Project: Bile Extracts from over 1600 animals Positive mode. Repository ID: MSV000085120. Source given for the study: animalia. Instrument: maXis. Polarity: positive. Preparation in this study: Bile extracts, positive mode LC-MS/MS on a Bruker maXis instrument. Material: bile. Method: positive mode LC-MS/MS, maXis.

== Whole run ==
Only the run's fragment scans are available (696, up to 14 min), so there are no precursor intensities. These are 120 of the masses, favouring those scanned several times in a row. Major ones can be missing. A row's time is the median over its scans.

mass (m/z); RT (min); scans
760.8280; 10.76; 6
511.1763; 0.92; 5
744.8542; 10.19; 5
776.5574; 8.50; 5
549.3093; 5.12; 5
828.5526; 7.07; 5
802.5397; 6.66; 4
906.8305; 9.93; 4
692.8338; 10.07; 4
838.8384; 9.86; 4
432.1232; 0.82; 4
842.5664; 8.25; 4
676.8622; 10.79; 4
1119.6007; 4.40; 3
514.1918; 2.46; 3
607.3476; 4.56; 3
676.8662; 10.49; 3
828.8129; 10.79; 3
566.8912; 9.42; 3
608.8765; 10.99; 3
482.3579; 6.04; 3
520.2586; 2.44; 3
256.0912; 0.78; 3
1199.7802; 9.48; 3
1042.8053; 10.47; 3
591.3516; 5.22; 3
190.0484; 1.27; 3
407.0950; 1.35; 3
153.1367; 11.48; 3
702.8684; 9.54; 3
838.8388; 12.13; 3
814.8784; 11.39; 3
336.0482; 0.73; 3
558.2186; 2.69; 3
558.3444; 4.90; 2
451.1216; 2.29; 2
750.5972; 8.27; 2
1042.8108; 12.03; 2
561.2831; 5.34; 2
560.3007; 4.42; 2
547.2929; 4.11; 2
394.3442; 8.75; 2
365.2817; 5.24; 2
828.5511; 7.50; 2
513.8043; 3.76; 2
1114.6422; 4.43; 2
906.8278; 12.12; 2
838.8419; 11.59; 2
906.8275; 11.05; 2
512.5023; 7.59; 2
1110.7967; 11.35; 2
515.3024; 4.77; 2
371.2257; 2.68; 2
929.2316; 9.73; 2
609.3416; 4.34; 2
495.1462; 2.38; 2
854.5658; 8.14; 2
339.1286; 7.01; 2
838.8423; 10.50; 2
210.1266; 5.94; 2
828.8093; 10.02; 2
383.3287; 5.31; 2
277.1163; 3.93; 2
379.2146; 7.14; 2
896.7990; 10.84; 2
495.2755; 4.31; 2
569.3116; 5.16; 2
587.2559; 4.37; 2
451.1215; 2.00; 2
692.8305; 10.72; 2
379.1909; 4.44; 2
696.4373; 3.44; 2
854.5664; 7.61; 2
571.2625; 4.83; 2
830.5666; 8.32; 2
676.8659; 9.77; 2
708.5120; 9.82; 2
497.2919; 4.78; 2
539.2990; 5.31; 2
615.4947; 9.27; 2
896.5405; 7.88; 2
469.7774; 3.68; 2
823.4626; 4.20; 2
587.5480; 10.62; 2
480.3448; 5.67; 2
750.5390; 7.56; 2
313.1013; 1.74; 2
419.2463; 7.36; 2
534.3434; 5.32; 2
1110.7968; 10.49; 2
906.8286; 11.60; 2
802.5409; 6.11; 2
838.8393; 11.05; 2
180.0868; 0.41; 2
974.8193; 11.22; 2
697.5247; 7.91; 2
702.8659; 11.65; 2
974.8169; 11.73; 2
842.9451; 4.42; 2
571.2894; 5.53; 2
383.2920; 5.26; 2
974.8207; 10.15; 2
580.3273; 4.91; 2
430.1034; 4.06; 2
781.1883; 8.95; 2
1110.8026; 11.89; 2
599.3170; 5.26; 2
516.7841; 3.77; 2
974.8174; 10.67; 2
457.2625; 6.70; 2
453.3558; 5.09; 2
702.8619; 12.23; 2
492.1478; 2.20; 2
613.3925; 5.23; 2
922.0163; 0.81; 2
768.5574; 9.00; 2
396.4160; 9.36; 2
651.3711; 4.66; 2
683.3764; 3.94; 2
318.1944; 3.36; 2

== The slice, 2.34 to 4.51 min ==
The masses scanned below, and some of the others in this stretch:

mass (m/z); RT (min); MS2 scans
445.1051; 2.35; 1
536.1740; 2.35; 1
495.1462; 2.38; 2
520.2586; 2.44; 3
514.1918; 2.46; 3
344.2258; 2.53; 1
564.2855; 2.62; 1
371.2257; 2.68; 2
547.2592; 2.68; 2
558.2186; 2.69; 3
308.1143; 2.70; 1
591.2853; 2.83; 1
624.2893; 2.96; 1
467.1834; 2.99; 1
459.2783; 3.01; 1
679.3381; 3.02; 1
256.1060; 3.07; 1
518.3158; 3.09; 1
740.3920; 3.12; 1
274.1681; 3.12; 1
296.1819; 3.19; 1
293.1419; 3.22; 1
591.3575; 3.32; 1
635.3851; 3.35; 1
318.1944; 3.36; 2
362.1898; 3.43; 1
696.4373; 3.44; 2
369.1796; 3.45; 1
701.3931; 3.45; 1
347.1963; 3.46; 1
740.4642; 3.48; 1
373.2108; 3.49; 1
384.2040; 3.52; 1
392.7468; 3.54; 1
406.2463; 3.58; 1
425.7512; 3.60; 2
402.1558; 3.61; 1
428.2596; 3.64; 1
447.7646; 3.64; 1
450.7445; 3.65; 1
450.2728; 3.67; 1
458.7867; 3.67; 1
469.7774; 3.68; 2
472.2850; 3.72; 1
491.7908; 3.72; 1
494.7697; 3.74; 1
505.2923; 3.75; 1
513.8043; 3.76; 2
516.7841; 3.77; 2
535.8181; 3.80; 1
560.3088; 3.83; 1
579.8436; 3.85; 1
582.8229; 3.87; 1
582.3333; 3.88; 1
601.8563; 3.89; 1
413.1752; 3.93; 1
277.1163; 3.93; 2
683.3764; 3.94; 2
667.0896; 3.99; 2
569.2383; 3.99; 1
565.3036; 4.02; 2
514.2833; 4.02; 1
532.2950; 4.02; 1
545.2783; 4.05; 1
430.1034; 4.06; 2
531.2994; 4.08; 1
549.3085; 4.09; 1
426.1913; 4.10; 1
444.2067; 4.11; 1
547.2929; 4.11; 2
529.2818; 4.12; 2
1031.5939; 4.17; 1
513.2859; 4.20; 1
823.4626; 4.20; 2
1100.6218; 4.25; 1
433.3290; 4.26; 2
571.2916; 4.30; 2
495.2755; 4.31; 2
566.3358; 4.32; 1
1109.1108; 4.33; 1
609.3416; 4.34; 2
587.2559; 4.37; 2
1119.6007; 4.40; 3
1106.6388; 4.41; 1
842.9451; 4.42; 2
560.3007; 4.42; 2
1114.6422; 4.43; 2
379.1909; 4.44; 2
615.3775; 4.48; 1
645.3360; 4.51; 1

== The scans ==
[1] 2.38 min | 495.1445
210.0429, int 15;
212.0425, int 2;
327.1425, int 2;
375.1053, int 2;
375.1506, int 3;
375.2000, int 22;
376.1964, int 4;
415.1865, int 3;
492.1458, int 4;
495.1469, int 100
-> Mass differences fit SO3 to 415.1865.

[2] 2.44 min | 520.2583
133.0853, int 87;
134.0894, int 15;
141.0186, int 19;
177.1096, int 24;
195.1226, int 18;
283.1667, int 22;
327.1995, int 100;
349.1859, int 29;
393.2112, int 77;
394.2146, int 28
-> Ion formula probably C27H38NO9+. This scan alone may not settle the call. (p = 0.75).
Peaks:
  393.2112 = C18H33O9+
  349.1859 = C16H29O8+
  327.1995 = C14H31O8+
  283.1667 = C19H23O2+
  195.1226 = C8H19O5+
  141.0186 = C6H5O4+
  133.0853 = C6H13O3+

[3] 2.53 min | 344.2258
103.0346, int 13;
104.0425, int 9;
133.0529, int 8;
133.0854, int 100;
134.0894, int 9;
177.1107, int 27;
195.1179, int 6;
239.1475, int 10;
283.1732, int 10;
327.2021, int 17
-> C14H30O8, seen as [M+NH4]+; assigned to heptaethylene glycol, OCCOCCOCCOCCOCCOCCOCCO. (p = 0.94). Likely class: Organooxygen compounds.
Peaks:
  327.2021 = C14H31O8+ (loss of NH3)
  283.1732 = C12H27O7+ from *OCCOCCOCCOCCOCCOCCO
  239.1475 = C10H23O6+ from *OCCOCCOCCOCCOCCO
  177.1107 = C8H17O4+ from *CCOCCOCCOCCO
  133.0854 = C6H13O3+ from *CCOCCOCCO
Possible structures for C14H30O8 [M+NH4]+ (probability):
  heptaethylene glycol, OCCOCCOCCOCCOCCOCCOCCO: 0.94
  none of these: 0.06

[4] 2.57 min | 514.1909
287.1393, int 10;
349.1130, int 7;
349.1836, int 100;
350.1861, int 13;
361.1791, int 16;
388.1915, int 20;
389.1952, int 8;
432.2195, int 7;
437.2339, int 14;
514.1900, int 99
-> Formula C22H32F3N3O5 ([M+K]+), rings plus double bonds: 7. No structure assigned.

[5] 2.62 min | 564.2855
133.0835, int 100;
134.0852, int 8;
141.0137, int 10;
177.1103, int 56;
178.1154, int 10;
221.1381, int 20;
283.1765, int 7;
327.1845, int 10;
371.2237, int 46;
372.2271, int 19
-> Ion C22H46NO15+, likely [M+NH4]+ of C22H42O15; structure open.

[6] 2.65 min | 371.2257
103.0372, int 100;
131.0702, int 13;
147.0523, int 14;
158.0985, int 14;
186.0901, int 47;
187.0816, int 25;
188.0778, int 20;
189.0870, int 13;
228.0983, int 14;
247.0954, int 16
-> Ion formula probably C16H35O9+. Another ion of the same compound would help confirm this. Some main peaks are unassigned, so the spectrum may be mixed.

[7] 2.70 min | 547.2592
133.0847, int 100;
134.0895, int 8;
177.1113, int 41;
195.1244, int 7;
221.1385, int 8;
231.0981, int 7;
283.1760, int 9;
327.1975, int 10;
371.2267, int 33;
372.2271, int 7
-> Elutes with scan 5, and together they fit one molecule, C22H42O15, as [M+NH4]+ there and [M+H]+ here. So this ion is probably C22H43O15+.
Peaks:
  371.2267 = C16H35O9+
  283.1760 = C12H27O7+
  221.1385 = C10H21O5+
  177.1113 = C8H17O4+
  133.0847 = C6H13O3+

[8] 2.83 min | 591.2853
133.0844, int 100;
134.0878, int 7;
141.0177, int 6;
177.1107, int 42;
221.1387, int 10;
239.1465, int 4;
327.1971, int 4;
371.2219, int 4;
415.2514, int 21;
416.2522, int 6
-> Ion C24H47O16+, likely [M+H]+ of C24H46O16; structure open. (p = 0.77). Likely class: Organooxygen compounds.
Peaks:
  415.2514 = C18H39O10+
  221.1387 = C10H21O5+
  177.1107 = C8H17O4+
  141.0177 = C6H5O4+
  133.0844 = C6H13O3+
Possible structures for C24H46O16 [M+H]+ (probability):
  O=C(O)C1OC(OCCOCCOCCOCCOCCOCCOCCOCCOCCO)C(O)C(O)C1O (in silico): 0.17
  none of these: 0.83

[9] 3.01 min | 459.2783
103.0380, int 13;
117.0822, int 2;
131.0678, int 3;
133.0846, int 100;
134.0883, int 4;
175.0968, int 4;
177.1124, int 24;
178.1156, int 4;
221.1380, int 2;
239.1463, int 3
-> [M+H]+ of C20H42O11; best candidate, uncertain: decaethylene glycol, OCCOCCOCCOCCOCCOCCOCCOCCOCCOCCO. (p = 0.63). Likely class: Organooxygen compounds.
Peaks:
  177.1124 = C8H17O4+
  175.0968 = C8H15O4+
  133.0846 = C6H13O3+
  103.0380 = C4H7O3+
Possible structures for C20H42O11 [M+H]+ (probability):
  decaethylene glycol, OCCOCCOCCOCCOCCOCCOCCOCCOCCOCCO: 0.63
  none of these: 0.37

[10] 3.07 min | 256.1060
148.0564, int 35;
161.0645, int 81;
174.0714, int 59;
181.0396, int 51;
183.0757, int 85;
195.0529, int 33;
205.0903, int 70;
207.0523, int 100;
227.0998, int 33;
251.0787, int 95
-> Unassigned.

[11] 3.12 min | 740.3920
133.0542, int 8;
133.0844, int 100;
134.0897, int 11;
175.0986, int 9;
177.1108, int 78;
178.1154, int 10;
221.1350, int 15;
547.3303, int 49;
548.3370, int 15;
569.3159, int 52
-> Unassigned.

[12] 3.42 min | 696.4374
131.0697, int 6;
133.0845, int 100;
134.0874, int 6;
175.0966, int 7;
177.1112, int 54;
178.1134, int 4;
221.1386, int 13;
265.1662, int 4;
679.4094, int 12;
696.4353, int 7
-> [M+NH4]+ of C30H62O16; best candidate, uncertain: HO-PEG15-OH, OCCOCCOCCOCCOCCOCCOCCOCCOCCOCCOCCOCCOCCOCCOCCO. (p = 0.70). Likely class: Organooxygen compounds.
Peaks:
  696.4353 = precursor
  679.4094 = C30H63O16+ (loss of NH3)
  221.1386 = C10H21O5+
  177.1112 = C8H17O4+
  175.0966 = C8H15O4+
  133.0845 = C6H13O3+
  131.0697 = C6H11O3+
Possible structures for C30H62O16 [M+NH4]+ (probability):
  HO-PEG15-OH, OCCOCCOCCOCCOCCOCCOCCOCCOCCOCCOCCOCCOCCOCCOCCO: 0.70
  none of these: 0.30

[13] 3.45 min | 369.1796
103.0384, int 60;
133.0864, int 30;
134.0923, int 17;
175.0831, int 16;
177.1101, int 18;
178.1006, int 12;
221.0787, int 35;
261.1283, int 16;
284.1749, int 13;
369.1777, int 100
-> Ion formula probably C21H25N2O4+. (p = 0.76).
Peaks:
  369.1777 = precursor
  261.1283 = C19H17O+
  221.0787 = C12H13O4+
  103.0384 = C4H7O3+

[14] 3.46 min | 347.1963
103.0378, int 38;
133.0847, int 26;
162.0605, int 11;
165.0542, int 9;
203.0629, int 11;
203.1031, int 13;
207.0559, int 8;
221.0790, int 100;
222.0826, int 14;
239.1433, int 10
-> By mass alone: 103.0378 C4H7O3+. Candidate ion formulas, none certain: C19H27N2O4+, score 0.18.

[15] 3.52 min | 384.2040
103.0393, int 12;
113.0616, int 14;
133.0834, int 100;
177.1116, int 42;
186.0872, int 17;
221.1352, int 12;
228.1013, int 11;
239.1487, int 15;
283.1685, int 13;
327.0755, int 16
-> No annotation.

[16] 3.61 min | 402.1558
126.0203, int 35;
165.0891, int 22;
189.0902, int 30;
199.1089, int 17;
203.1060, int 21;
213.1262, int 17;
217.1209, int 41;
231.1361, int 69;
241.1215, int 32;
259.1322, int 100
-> Ion C18H28NO7S+, likely [M+H]+ of C18H27NO7S; structure open. (p = 0.92).
Peaks:
  259.1322 = C16H19O3+
  241.1215 = C16H17O2+
  231.1361 = C15H19O2+
  217.1209 = C14H17O2+
  213.1262 = C15H17O+
  203.1060 = C13H15O2+
  189.0902 = C12H13O2+
  165.0891 = C10H13O2+
  126.0203 = C2H8NO3S+

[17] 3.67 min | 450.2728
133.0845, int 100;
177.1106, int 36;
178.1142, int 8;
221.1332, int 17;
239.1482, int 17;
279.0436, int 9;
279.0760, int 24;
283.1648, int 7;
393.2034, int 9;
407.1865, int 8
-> No annotation.

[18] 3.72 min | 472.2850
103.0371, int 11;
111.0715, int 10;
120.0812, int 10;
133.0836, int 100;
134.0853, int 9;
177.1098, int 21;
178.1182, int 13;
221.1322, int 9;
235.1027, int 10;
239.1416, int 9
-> By mass alone: 120.0812 C8H10N+.

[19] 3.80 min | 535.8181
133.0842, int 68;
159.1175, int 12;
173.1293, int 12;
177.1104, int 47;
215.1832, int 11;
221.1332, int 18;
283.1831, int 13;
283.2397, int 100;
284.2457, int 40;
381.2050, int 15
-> By mass alone: 159.1175 C12H15+.

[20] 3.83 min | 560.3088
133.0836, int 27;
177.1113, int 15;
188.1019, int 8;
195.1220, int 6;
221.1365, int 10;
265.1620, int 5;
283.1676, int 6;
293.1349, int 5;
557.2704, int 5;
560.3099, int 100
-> Ion formula probably C27H46NO11+. Another ion of the same compound would help confirm this.

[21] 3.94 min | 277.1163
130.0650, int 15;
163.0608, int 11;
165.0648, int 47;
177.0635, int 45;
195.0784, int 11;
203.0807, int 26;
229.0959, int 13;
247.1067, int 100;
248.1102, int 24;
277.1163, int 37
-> Mass differences fit CH2O to 247.1067. By mass alone: 130.0650 C9H8N+. Often a marker: 130.0650 (indole methylene); isomers are possible.

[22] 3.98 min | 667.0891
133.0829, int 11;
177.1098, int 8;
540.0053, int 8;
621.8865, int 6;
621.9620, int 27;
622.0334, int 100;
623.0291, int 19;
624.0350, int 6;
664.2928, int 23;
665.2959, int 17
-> Mass differences fit C2H7N to 622.0334.

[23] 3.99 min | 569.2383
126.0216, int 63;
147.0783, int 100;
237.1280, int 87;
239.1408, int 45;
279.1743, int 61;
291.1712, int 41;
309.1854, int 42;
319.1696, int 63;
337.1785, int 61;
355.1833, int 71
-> Ion C28H38FO11+, likely [M+H]+ of C28H37FO11; structure open. (p = 0.95). Likely class: Steroids and steroid derivatives.
Peaks:
  355.1833 = C26H24F+
  319.1696 = C19H24FO3+
  291.1712 = C21H23O+
  239.1408 = C17H19O+
Possible structures for C28H37FO11 [M+H]+ (probability):
  CC1CC2C3CCC4=CC(=O)C=CC4(C)C3(F)C(O)CC2(C)C1(O)C(=O)COC1OC(C(=O)O)C(O)C(O)C1O: 0.40
  CC1CC2C3CCC4=CC(=O)C=CC4(C)C3(F)C(O)CC2(C)C1(O)C(=O)COC(=O)C1OC(O)C(O)C(O)C1O: 0.08
  CC1CC2C3CCC4=CC(=O)C=CC4(C)C3(F)C(O)CC2(C)C1(OC1OC(C(=O)O)C(O)C(O)C1O)C(=O)CO: 0.04
  none of these: 0.48

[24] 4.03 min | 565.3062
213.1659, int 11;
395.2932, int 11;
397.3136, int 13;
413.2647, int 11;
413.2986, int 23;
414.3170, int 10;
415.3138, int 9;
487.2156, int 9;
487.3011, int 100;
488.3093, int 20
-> Composition C27H49O10S+; not identified further. This scan alone may not settle the call. Some main peaks are unassigned, so the spectrum may be mixed.

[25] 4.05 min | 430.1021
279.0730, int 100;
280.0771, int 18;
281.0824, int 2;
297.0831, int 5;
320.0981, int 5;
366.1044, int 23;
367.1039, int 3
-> Unassigned.

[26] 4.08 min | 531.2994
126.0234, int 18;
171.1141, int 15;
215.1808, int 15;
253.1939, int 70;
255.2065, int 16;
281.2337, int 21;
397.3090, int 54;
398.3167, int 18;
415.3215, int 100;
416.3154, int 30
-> Composition C27H47O8S+; not identified further. (p = 0.99). Likely class: Steroids and steroid derivatives.
Peaks:
  415.3215 = C24H47O3S+
  397.3090 = C24H45O2S+
  253.1939 = C19H25+

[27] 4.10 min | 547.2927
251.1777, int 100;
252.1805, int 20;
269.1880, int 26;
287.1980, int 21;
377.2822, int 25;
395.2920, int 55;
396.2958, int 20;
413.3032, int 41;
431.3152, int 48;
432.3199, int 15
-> Composition C27H47O9S+; not identified further. (p = 0.99). Likely class: Steroids and steroid derivatives.
Peaks:
  431.3152 = C24H47O4S+
  287.1980 = C19H27O2+
  269.1880 = C19H25O+
  251.1777 = C19H23+

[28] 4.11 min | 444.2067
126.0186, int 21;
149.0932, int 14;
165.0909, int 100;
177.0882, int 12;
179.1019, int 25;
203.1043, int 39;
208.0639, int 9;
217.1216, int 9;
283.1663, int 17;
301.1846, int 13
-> By mass alone: 126.0186 C5H4NO3+.

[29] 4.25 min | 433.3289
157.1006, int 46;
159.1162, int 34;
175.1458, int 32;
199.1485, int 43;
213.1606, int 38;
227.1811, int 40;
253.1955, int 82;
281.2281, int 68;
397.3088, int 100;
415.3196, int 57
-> Composition C27H45O4+; not identified further. (p = 1.00). Likely class: Steroids and steroid derivatives.
Peaks:
  415.3196 = C27H43O3+ (loss of H2O)
  397.3088 = C27H41O2+ (loss of 2 H2O)
  227.1811 = C17H23+
  199.1485 = C15H19+
  159.1162 = C12H15+
  157.1006 = C12H13+

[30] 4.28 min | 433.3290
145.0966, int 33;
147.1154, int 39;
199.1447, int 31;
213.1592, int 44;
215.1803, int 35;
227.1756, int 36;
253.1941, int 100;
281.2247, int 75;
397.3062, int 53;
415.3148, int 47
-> Composition C27H45O4+; not identified further. This scan alone may not settle the call. Some main peaks are unassigned, so the spectrum may be mixed.

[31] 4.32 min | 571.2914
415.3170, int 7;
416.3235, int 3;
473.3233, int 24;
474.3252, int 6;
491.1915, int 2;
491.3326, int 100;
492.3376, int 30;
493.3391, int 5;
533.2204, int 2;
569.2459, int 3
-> Ion C27H48NaO9S+, likely [M+Na]+ of C27H48O9S; structure open. (p = 0.99). Likely class: Steroids and steroid derivatives.
Peaks:
  491.3326 = C27H48NaO6+ (loss of SO3)
  473.3233 = C27H46NaO5+ (loss of H2O4S)
  415.3170 = C25H44NaO3+

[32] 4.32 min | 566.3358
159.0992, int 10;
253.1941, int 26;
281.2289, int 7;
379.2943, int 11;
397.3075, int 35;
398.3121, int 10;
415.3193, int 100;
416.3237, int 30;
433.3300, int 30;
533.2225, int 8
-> Comes out with scan 31, and together they fit one molecule, C27H48O9S, as [M+Na]+ there and [M+NH4]+ here. [M+NH4]+ of C27H48O9S; a weak lead is 5beta-scymnol sulfate, CC(CCC(O)C(CO)COS(=O)(=O)O)C1CCC2C3C(O)CC4CC(O)CCC4(C)C3CC(O)C12C or something close to it. (p = 0.51). Likely class: Steroids and steroid derivatives.
Peaks:
  433.3300 = C24H49O4S+
  415.3193 = C24H47O3S+
  281.2289 = C18H33S+
  253.1941 = C19H25+
Possible structures for C27H48O9S [M+NH4]+ (probability):
  5beta-scymnol sulfate, CC(CCC(O)C(CO)COS(=O)(=O)O)C1CCC2C3C(O)CC4CC(O)CCC4(C)C3CC(O)C12C: 0.18
  none of these: 0.82

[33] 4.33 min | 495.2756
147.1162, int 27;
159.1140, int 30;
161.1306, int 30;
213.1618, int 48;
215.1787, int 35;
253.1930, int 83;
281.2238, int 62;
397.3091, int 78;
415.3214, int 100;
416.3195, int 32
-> Ion C27H43O6S+, likely [M+H-2H2O]+ of C27H46O8S; structure open. (p = 0.75). Likely class: Steroids and steroid derivatives. This scan alone may not settle the call.
Peaks:
  415.3214 = C27H43O3+ (loss of SO3)
  397.3091 = C27H41O2+ (loss of H2O4S)
  281.2238 = C21H29+
  253.1930 = C19H25+
  215.1787 = C16H23+
  213.1618 = C16H21+
  161.1306 = C12H17+
  147.1162 = C11H15+

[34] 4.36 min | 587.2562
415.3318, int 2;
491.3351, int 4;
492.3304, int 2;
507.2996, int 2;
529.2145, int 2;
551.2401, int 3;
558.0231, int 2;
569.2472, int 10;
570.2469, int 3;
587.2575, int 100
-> Mass differences fit H2O to 569.2472, SO3 to 507.2996.

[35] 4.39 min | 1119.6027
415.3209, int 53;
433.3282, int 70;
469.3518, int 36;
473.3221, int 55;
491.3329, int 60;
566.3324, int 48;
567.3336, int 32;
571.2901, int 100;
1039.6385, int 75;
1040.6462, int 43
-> Comes out with scan 32, and the two masses fit one molecule, C27H48O9S, as [M+NH4]+ there and [2M+Na]+ here. That would make the ion C54H96NaO18S2+.
Peaks:
  1039.6385 = C54H96NaO15S+ (loss of SO3)

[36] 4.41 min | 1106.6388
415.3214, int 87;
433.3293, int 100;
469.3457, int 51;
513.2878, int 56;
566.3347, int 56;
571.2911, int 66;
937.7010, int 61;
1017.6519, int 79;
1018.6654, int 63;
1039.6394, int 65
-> Ion formula probably C56H100NO16S2+. Another ion of the same compound would help confirm this. (p = 0.71).
Peaks:
  1018.6654 = C54H100NO12S2+ (loss of C2O4)
  1017.6519 = C54H97O15S+ (loss of C2H3NOS)
  937.7010 = C54H97O12+
  433.3293 = C27H45O4+

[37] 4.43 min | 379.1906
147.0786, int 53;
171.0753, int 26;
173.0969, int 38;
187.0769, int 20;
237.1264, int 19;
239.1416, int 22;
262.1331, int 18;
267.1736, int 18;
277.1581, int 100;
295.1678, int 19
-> Ion C21H28FO5+, likely [M+H]+ of C21H27FO5; structure open. (p = 0.89). Likely class: Steroids and steroid derivatives. This scan alone may not settle the call.
Peaks:
  237.1264 = C14H18FO2+
  187.0769 = C9H12FO3+
Possible structures for C21H27FO5 [M+H]+ (probability):
  CC1CC2C3CC=C4CC(=O)C=CC4(C)C3(F)C(O)CC2(C)C1(O)C(=O)O: 0.29
  CC1CC2C3CC(F)C4=CC(=O)C=CC4(C)C3C(O)CC2(C)C1(O)C(=O)O: 0.11
  CC12C=CC=CC1=CCC1C3CC(O)C(O)(C(=O)CO)C3(C)CC(O)C12F: 0.07
  CC1CC2C3CCC4=CC(=O)C=CC4C3(F)C(O)CC2(C)C1(O)C(=O)CO: 0.04
  CC1CC2C(CC(O)C3(F)C2CC=C2CC(=O)C=CC23C)C1(O)C(=O)CO: 0.03
  none of these: 0.46

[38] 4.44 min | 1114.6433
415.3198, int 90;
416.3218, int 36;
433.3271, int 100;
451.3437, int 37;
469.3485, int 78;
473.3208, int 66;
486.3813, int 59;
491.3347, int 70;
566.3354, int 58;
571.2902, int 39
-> Ion C54H100NO18S2+, likely [2M+NH4]+ of C27H48O9S; structure open. (p = 0.87). Likely class: Steroids and steroid derivatives. Another ion of the same compound would help confirm this.
Peaks:
  433.3271 = C27H45O4+

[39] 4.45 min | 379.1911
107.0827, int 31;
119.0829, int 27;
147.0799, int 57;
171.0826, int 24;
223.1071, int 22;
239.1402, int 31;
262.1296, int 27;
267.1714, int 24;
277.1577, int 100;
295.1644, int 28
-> Ion C21H28FO5+, likely [M+H]+ of C21H27FO5; structure open. (p = 0.89). Likely class: Steroids and steroid derivatives. This scan alone may not settle the call.
Peaks:
  267.1714 = C19H23O+
  171.0826 = C9H12FO2+
Possible structures for C21H27FO5 [M+H]+ (probability):
  CC1CC2C3CC=C4CC(=O)C=CC4(C)C3(F)C(O)CC2(C)C1(O)C(=O)O: 0.29
  CC1CC2C3CC(F)C4=CC(=O)C=CC4(C)C3C(O)CC2(C)C1(O)C(=O)O: 0.11
  CC12C=CC=CC1=CCC1C3CC(O)C(O)(C(=O)CO)C3(C)CC(O)C12F: 0.07
  CC1CC2C3CCC4=CC(=O)C=CC4C3(F)C(O)CC2(C)C1(O)C(=O)CO: 0.04
  CC1CC2C(CC(O)C3(F)C2CC=C2CC(=O)C=CC23C)C1(O)C(=O)CO: 0.03
  none of these: 0.46

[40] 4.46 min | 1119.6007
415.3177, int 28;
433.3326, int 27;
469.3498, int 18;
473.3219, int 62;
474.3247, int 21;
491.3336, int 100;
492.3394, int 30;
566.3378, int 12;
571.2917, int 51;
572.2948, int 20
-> Appears at about the same time as scan 32, and together they fit one molecule, C27H48O9S, as [M+NH4]+ there and [2M+Na]+ here. So this ion is probably C54H96NaO18S2+.

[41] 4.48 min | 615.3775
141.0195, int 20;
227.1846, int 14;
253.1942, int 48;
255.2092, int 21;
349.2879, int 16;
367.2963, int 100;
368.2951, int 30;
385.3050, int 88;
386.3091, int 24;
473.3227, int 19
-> Ion formula probably C32H55O11+. Some main peaks are unassigned, so the spectrum may be mixed.

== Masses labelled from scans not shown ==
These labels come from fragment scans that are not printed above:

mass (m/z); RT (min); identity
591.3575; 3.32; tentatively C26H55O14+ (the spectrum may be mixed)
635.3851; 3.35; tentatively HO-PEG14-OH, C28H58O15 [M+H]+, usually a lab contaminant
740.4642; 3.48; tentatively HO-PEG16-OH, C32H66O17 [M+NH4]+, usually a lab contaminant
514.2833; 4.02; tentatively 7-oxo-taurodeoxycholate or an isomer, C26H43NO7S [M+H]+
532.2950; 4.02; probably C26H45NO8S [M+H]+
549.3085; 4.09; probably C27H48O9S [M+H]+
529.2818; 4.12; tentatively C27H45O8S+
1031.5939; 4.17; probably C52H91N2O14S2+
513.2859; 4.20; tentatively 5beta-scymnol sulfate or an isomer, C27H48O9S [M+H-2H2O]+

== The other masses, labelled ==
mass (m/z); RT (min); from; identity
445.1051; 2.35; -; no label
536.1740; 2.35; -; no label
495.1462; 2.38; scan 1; no label
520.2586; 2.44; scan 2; tentatively C27H38NO9+
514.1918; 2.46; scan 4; probably C22H32F3N3O5 [M+K]+
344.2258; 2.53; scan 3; heptaethylene glycol, C14H30O8 [M+NH4]+, usually a lab contaminant
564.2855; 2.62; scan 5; probably C22H42O15 [M+NH4]+
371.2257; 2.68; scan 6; tentatively C16H35O9+ (the spectrum may be mixed)
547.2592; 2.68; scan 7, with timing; probably [M+H]+ of the molecule that gives 564.2855 (C22H42O15)
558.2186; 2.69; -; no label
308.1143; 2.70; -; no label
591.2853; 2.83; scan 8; probably C24H46O16 [M+H]+
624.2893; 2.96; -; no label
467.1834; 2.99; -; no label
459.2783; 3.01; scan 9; tentatively decaethylene glycol, C20H42O11 [M+H]+, usually a lab contaminant
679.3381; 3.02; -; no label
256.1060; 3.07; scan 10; no label
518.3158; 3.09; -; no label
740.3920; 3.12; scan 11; no label
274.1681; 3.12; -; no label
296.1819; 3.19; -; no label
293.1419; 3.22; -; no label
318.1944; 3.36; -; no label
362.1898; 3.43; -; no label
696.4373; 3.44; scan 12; tentatively HO-PEG15-OH, C30H62O16 [M+NH4]+, usually a lab contaminant
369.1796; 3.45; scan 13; tentatively C21H25N2O4+
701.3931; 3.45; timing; probably [M+Na]+ of the molecule that gives 696.4373 (tentatively HO-PEG15-OH), usually a lab contaminant
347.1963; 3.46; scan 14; no label
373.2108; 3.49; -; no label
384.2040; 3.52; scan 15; no label
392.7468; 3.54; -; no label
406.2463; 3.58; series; likely a PEG-type polymer or detergent, one of a series with steps of C2H4O
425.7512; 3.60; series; likely a PEG-type polymer or detergent, one of a series with steps of C2H4O
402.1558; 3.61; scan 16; probably C18H27NO7S [M+H]+
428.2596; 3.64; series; likely a PEG-type polymer or detergent, one of a series with steps of C2H4O
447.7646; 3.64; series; likely a PEG-type polymer or detergent, one of a series with steps of C2H4O
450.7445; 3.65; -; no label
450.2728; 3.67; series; likely a PEG-type polymer or detergent, one of a series with steps of C2H4O
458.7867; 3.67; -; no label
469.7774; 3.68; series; likely a PEG-type polymer or detergent, one of a series with steps of C2H4O
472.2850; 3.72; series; likely a PEG-type polymer or detergent, one of a series with steps of C2H4O
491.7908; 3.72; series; likely a PEG-type polymer or detergent, one of a series with steps of C2H4O
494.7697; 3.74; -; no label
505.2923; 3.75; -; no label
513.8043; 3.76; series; likely a PEG-type polymer or detergent, one of a series with steps of C2H4O
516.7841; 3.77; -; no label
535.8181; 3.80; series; likely a PEG-type polymer or detergent, one of a series with steps of C2H4O
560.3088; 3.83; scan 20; tentatively C27H46NO11+
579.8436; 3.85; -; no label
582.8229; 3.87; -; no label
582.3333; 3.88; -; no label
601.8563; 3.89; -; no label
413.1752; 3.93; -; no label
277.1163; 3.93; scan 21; no label
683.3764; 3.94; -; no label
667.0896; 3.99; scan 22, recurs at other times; no label (perhaps background, or a peak's tail)
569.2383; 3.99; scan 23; probably C28H37FO11 [M+H]+
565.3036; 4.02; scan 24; probably C27H49O10S+ (the spectrum may be mixed)
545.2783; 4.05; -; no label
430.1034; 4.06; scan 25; no label
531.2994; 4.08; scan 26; C27H47O8S+
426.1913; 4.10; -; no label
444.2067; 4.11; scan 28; no label
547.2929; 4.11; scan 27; C27H47O9S+
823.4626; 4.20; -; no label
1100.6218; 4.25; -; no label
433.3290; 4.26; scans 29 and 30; C27H45O4+
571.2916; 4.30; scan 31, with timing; probably [M+Na]+ of the molecule that gives 566.3358 (tentatively 5beta-scymnol sulfate or an isomer)
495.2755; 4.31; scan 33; probably C27H46O8S [M+H-2H2O]+
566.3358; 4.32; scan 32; tentatively 5beta-scymnol sulfate or an isomer, C27H48O9S [M+NH4]+
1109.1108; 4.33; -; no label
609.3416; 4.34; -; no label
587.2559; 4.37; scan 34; no label
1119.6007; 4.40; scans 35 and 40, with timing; probably [2M+Na]+ of the molecule that gives 566.3358 (tentatively 5beta-scymnol sulfate or an isomer)
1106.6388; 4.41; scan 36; tentatively C56H100NO16S2+
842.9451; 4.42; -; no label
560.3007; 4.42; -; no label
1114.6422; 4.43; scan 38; probably C27H48O9S [2M+NH4]+
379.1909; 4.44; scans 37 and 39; probably C21H27FO5 [M+H]+
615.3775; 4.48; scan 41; tentatively C32H55O11+ (the spectrum may be mixed)
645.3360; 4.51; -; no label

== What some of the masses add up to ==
- At 2.62 min, 2 masses probably come from one molecule, C22H42O15: 564.2855 [M+NH4]+ and 547.2592 [M+H]+.
- At 3.44 min, 2 masses probably come from one molecule, tentatively HO-PEG15-OH (C30H62O16), usually a lab contaminant: 696.4373 [M+NH4]+ and 701.3931 [M+Na]+.
- At 4.32 min, 3 masses probably come from one molecule, tentatively 5beta-scymnol sulfate or an isomer (C27H48O9S): 566.3358 [M+NH4]+, 571.2916 [M+Na]+ and 1119.6007 [2M+Na]+.